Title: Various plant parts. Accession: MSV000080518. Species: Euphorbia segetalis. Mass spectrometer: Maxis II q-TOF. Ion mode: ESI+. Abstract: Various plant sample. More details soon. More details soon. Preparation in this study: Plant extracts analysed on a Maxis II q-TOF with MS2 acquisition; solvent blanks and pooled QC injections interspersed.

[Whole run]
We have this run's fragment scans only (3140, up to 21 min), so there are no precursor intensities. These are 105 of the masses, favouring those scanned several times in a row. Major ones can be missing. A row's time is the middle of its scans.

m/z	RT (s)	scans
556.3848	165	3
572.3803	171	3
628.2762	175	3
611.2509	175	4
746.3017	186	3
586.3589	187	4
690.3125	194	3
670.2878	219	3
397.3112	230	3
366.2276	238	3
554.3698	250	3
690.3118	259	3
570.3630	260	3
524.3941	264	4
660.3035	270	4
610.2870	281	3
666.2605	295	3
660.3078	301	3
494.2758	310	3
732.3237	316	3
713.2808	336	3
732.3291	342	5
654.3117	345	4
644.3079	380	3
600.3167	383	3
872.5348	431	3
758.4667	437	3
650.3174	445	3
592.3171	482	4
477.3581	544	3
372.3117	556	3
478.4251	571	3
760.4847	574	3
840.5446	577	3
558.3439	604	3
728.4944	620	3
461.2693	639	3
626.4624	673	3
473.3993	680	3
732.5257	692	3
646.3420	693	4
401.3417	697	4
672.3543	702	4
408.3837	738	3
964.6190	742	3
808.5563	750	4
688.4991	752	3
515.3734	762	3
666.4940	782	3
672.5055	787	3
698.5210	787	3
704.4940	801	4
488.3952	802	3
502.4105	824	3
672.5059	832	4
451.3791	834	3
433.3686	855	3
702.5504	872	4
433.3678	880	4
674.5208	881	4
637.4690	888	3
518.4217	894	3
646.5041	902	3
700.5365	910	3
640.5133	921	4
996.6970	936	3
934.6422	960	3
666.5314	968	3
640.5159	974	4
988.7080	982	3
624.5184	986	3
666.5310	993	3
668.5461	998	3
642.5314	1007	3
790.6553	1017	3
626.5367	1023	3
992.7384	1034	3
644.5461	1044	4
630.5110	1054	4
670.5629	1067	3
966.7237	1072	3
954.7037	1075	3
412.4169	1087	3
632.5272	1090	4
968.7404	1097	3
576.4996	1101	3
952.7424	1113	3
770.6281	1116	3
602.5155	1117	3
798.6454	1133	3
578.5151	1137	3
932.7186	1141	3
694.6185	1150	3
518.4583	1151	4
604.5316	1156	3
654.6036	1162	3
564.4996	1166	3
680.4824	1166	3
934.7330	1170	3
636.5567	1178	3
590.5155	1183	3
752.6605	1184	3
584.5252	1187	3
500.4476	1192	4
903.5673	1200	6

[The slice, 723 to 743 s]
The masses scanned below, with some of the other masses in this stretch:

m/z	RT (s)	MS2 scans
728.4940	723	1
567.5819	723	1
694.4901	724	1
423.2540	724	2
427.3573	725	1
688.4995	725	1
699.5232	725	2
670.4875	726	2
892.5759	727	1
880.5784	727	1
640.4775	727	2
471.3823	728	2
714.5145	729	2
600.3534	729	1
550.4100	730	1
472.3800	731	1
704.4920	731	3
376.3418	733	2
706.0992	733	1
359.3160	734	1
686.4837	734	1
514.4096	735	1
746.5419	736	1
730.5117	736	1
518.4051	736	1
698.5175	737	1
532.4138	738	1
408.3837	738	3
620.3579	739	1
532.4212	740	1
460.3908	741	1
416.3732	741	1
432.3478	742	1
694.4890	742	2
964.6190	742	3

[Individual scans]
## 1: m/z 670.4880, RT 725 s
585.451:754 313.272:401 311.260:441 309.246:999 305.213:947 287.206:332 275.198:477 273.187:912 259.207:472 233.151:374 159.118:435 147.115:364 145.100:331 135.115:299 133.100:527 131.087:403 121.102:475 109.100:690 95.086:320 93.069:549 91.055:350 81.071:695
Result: Tentative composition C37H68NO9+.

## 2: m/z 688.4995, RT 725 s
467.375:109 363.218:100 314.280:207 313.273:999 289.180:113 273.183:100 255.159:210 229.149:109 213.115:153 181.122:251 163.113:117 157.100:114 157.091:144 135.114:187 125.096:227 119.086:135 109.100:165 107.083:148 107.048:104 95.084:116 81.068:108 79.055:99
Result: Tentative composition C37H70NO10+. The call may need more than this one scan. Estimated probability 0.51.
Assigned peaks: 79.055: C6H7+; 107.048: C7H7O+; 109.100: C8H13+; 119.086: C9H11+; 125.096: C8H13O+; 157.100: C12H13+; 181.122: C11H17O2+; 213.115: C14H15NO+•; 255.159: C14H23O4+; 289.180: C18H25O3+; 313.273: C19H37O3+

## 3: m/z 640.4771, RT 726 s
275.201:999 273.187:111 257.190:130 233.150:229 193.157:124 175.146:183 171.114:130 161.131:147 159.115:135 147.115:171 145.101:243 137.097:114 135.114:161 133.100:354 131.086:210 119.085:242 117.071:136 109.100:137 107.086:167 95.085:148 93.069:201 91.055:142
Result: Fragments with one fitting formula: 145.101 C11H13+, 119.085 C9H11+, 107.086 C8H11+, 95.085 C7H11+.

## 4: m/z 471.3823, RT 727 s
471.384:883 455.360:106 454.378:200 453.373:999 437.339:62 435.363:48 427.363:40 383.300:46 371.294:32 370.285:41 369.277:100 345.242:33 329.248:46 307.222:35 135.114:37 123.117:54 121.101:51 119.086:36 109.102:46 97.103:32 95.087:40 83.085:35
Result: Ion C31H51O3+, likely [M+H]+ of C31H50O3; structure open. Estimated probability 0.91.
Assigned peaks: 123.117: C9H15+; 329.248: C22H33O2+; 369.277: C25H37O2+; 435.363: C31H47O+; 437.339: C30H45O2+; 453.373: C31H49O2+; 471.384: C31H51O3+ (precursor)

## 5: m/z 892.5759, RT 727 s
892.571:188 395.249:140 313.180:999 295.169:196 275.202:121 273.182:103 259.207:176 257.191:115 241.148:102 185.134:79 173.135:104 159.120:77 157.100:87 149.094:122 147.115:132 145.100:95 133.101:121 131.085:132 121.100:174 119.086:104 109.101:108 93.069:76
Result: Fragments with one fitting formula: 131.085 C10H11+, 119.086 C9H11+, 109.101 C8H13+, 93.069 C7H9+.

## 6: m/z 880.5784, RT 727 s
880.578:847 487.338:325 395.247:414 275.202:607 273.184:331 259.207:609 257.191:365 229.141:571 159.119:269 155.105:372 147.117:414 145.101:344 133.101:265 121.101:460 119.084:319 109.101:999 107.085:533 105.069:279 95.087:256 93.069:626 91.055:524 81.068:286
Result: Tentative composition C48H82NO13+.

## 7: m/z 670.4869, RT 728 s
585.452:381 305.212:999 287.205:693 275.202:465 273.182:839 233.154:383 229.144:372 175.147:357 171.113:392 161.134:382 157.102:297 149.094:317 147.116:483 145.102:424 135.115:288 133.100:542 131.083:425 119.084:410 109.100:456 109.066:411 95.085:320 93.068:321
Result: Fragments with one fitting formula: 147.116 C11H15+, 95.085 C7H11+.

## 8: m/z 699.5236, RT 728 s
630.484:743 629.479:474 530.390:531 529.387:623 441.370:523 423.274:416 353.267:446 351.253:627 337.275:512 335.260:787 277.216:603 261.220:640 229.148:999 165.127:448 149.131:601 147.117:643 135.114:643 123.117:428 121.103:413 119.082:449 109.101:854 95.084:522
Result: Fragments with one fitting formula: 165.127 C11H17O+, 147.117 C11H15+, 123.117 C9H15+, 109.101 C8H13+.

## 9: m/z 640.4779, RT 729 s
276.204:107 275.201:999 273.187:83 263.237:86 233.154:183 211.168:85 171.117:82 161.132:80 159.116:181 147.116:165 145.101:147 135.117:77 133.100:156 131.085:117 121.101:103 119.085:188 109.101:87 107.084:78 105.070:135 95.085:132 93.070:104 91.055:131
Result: Ranked ion formulas (unconfirmed): C36H66NO8+, score 0.65. Under C36H66NO8+: assigned ions: 275.201 C18H27O2+, 263.237 C18H31O+, 233.154 C15H21O2+, 211.168 C13H23O2+, 171.117 C13H15+, 161.132 C12H17+, 159.116 C12H15+, 147.116 C11H15+, 145.101 C11H13+, 135.117 C10H15+, 131.085 C10H11+, 119.085 C9H11+, 109.101 C8H13+, 105.070 C8H9+, 95.085 C7H11+, 93.070 C7H9+, 91.055 C7H7+.

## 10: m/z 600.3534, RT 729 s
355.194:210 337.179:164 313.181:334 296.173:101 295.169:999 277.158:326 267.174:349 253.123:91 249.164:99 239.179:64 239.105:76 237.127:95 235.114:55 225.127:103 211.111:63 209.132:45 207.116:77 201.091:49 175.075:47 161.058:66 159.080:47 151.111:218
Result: The ion is C34H50NO8+. Estimated probability 0.99. Class: Prenol lipids.
Assigned peaks: 151.111: C10H15O+; 159.080: C11H11O+; 161.058: C10H9O2+; 175.075: C11H11O2+; 201.091: C13H13O2+; 207.116: C16H15+; 209.132: C16H17+; 211.111: C15H15O+; 225.127: C16H17O+; 237.127: C17H17O+; 239.105: C16H15O2+; 239.179: C18H23+; 249.164: C19H21+; 253.123: C17H17O2+; 267.174: C19H23O+; 277.158: C20H21O+; 295.169: C20H23O2+; 313.181: C23H23N+•; 337.179: C22H25O3+

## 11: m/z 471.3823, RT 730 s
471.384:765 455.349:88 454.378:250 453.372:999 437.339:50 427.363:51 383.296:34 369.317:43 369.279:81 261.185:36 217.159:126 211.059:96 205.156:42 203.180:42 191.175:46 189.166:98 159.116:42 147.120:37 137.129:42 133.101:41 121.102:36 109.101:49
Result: Ion C31H51O3+, likely [M+H]+ of C31H50O3; structure open. Estimated probability 0.90.
Assigned peaks: 109.101: C8H13+; 159.116: C12H15+; 217.159: C15H21O+; 369.279: C25H37O2+; 437.339: C30H45O2+; 453.372: C31H49O2+; 454.378: C31H50O2+•; 455.349: C30H47O3+; 471.384: C31H51O3+ (precursor)

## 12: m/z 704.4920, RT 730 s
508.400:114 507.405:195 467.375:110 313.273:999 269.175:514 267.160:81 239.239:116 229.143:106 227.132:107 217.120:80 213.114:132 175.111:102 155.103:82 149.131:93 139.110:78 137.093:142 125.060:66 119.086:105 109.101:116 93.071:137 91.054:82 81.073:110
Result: Ion C37H70NO11+, likely [M+NH4]+ of C37H66O11; structure open. This scan alone may not settle the call. Estimated probability 0.77.
Assigned peaks: 91.054: C7H7+; 109.101: C8H13+; 119.086: C9H11+; 125.060: C7H9O2+; 149.131: C11H17+; 175.111: C12H15O+; 213.114: C14H15NO+•; 229.143: C12H21O4+; 269.175: C15H25O4+; 313.273: C19H37O3+; 508.400: C30H54NO5+

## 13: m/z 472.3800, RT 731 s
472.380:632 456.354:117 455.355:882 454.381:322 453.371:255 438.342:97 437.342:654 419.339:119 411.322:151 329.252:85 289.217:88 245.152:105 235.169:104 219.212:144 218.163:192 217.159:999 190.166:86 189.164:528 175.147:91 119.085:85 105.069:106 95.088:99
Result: Ranked ion formulas (unconfirmed): C27H54NO3S+, score 0.13. Losses from the precursor: H2O + NH3 to 437.342. Fragments with one fitting formula: 119.085 C9H11+, 105.069 C8H9+.

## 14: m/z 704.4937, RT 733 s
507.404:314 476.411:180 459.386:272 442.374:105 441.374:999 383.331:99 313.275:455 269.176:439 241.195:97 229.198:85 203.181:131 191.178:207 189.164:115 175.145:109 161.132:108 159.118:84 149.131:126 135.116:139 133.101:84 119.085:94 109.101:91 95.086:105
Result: Tentative composition C37H70NO11+.

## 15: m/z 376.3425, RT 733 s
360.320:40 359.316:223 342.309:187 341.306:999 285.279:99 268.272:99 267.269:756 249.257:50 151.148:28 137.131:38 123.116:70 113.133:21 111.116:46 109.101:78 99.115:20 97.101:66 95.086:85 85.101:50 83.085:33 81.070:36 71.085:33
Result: Likely the lipid MG 18:0 (C21H42O4, [M+NH4]+).

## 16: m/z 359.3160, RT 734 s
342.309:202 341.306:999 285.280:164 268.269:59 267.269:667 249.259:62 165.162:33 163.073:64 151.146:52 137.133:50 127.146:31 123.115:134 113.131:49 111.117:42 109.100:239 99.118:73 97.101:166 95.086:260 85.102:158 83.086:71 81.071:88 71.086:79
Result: Appears at about the same time as scan 15, and the two masses fit one molecule, C21H42O4, as [M+NH4]+ there and [M+H]+ here. Likely the lipid MG 18:0 (C21H42O4, [M+H]+). Estimated probability 0.77.
Assigned peaks: 71.086: C5H11+; 83.086: C6H11+; 95.086: C7H11+; 97.101: C7H13+; 109.100: C8H13+; 111.117: C8H15+; 137.133: C10H17+; 267.269: C18H35O+; 341.306: C21H41O3+

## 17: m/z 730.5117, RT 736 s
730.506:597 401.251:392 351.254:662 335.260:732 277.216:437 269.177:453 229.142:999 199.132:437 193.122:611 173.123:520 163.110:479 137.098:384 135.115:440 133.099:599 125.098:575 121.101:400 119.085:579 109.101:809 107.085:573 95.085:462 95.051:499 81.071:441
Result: The ion is C39H72NO11+. Estimated probability 0.97.
Assigned peaks: 95.085: C7H11+; 107.085: C8H11+; 109.101: C8H13+; 119.085: C9H11+; 193.122: C12H17O2+; 199.132: C11H19O3+; 229.142: C12H21O4+; 269.177: C18H23NO+•; 277.216: C18H29O2+; 335.260: C24H33N+•; 351.254: C24H33NO+•; 401.251: C21H37O7+; 730.506: C39H72NO11+ (precursor)

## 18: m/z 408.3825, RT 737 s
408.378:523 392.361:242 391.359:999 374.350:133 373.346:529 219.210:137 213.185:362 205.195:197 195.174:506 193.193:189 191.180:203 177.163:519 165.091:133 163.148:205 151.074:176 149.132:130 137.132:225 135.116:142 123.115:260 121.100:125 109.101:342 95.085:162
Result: Fragments with one fitting formula: 165.091 C10H13O2+, 163.148 C12H19+, 149.132 C11H17+, 137.132 C10H17+, 135.116 C10H15+, 109.101 C8H13+, 95.085 C7H11+.

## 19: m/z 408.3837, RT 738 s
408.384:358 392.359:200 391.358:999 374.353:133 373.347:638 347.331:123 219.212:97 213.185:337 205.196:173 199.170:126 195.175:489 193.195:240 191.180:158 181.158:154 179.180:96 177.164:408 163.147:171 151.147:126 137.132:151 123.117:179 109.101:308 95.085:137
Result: The ion is C26H50NO2+. Estimated probability 0.99.
Assigned peaks: 95.085: C7H11+; 109.101: C8H13+; 123.117: C9H15+; 137.132: C10H17+; 151.147: C11H19+; 177.164: C13H21+; 179.180: C13H23+; 181.158: C12H21O+; 191.180: C14H23+; 193.195: C14H25+; 195.175: C13H23O+; 213.185: C13H25O2+; 347.331: C24H43O+; 373.347: C26H45O+; 391.358: C26H47O2+; 408.384: C26H50NO2+ (precursor)

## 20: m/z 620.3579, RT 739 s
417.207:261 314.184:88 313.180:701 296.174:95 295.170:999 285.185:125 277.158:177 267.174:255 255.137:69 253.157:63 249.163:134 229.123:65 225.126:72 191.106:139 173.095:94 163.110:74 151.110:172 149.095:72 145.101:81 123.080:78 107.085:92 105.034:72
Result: Fragments with one fitting formula: 145.101 C11H13+, 107.085 C8H11+.

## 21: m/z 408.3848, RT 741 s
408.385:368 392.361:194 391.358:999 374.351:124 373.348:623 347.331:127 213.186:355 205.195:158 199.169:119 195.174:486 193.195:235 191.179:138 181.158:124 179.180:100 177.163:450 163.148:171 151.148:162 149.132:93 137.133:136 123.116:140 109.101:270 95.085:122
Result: Ion C26H50NO2+, likely [M+NH4]+ of C26H46O2; structure open. Estimated probability 0.85.
Assigned peaks: 95.085: C7H11+; 109.101: C8H13+; 123.116: C9H15+; 137.133: C10H17+; 149.132: C11H17+; 151.148: C11H19+; 163.148: C12H19+; 177.163: C13H21+; 181.158: C12H21O+; 191.179: C14H23+; 193.195: C14H25+; 195.174: C13H23O+; 199.169: C12H23O2+; 205.195: C15H25+; 347.331: C24H43O+; 408.385: C26H50NO2+ (precursor)

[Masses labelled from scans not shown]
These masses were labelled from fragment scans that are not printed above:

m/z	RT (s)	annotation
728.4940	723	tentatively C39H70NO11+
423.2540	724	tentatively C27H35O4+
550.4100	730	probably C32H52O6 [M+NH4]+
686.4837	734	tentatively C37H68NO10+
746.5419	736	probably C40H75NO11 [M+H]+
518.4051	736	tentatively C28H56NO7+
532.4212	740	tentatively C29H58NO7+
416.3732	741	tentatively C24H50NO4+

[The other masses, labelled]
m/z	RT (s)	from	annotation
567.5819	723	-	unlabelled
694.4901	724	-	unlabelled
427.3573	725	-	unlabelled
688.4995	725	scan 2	tentatively C37H70NO10+
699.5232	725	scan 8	unlabelled
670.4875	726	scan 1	tentatively C37H68NO9+
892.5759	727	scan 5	unlabelled
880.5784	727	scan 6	tentatively C48H82NO13+
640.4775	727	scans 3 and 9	unlabelled
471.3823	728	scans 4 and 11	probably C31H50O3 [M+H]+
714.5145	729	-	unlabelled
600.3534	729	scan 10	C34H50NO8+
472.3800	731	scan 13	unlabelled
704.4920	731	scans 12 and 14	probably C37H66O11 [M+NH4]+
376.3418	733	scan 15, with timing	probably [M+NH4]+ of the molecule that gives 359.3160 (likely MG 18:0)
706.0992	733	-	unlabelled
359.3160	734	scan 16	likely MG 18:0, C21H42O4 [M+H]+
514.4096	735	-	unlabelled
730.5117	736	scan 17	C39H72NO11+
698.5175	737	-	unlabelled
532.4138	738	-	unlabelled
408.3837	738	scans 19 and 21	probably C26H46O2 [M+NH4]+
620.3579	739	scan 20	unlabelled
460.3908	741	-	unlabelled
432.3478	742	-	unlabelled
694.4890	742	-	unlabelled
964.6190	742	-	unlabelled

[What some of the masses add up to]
- At 734 s, 2 masses probably come from one molecule, likely MG 18:0 (C21H42O4): 359.3160 [M+H]+ and 376.3418 [M+NH4]+.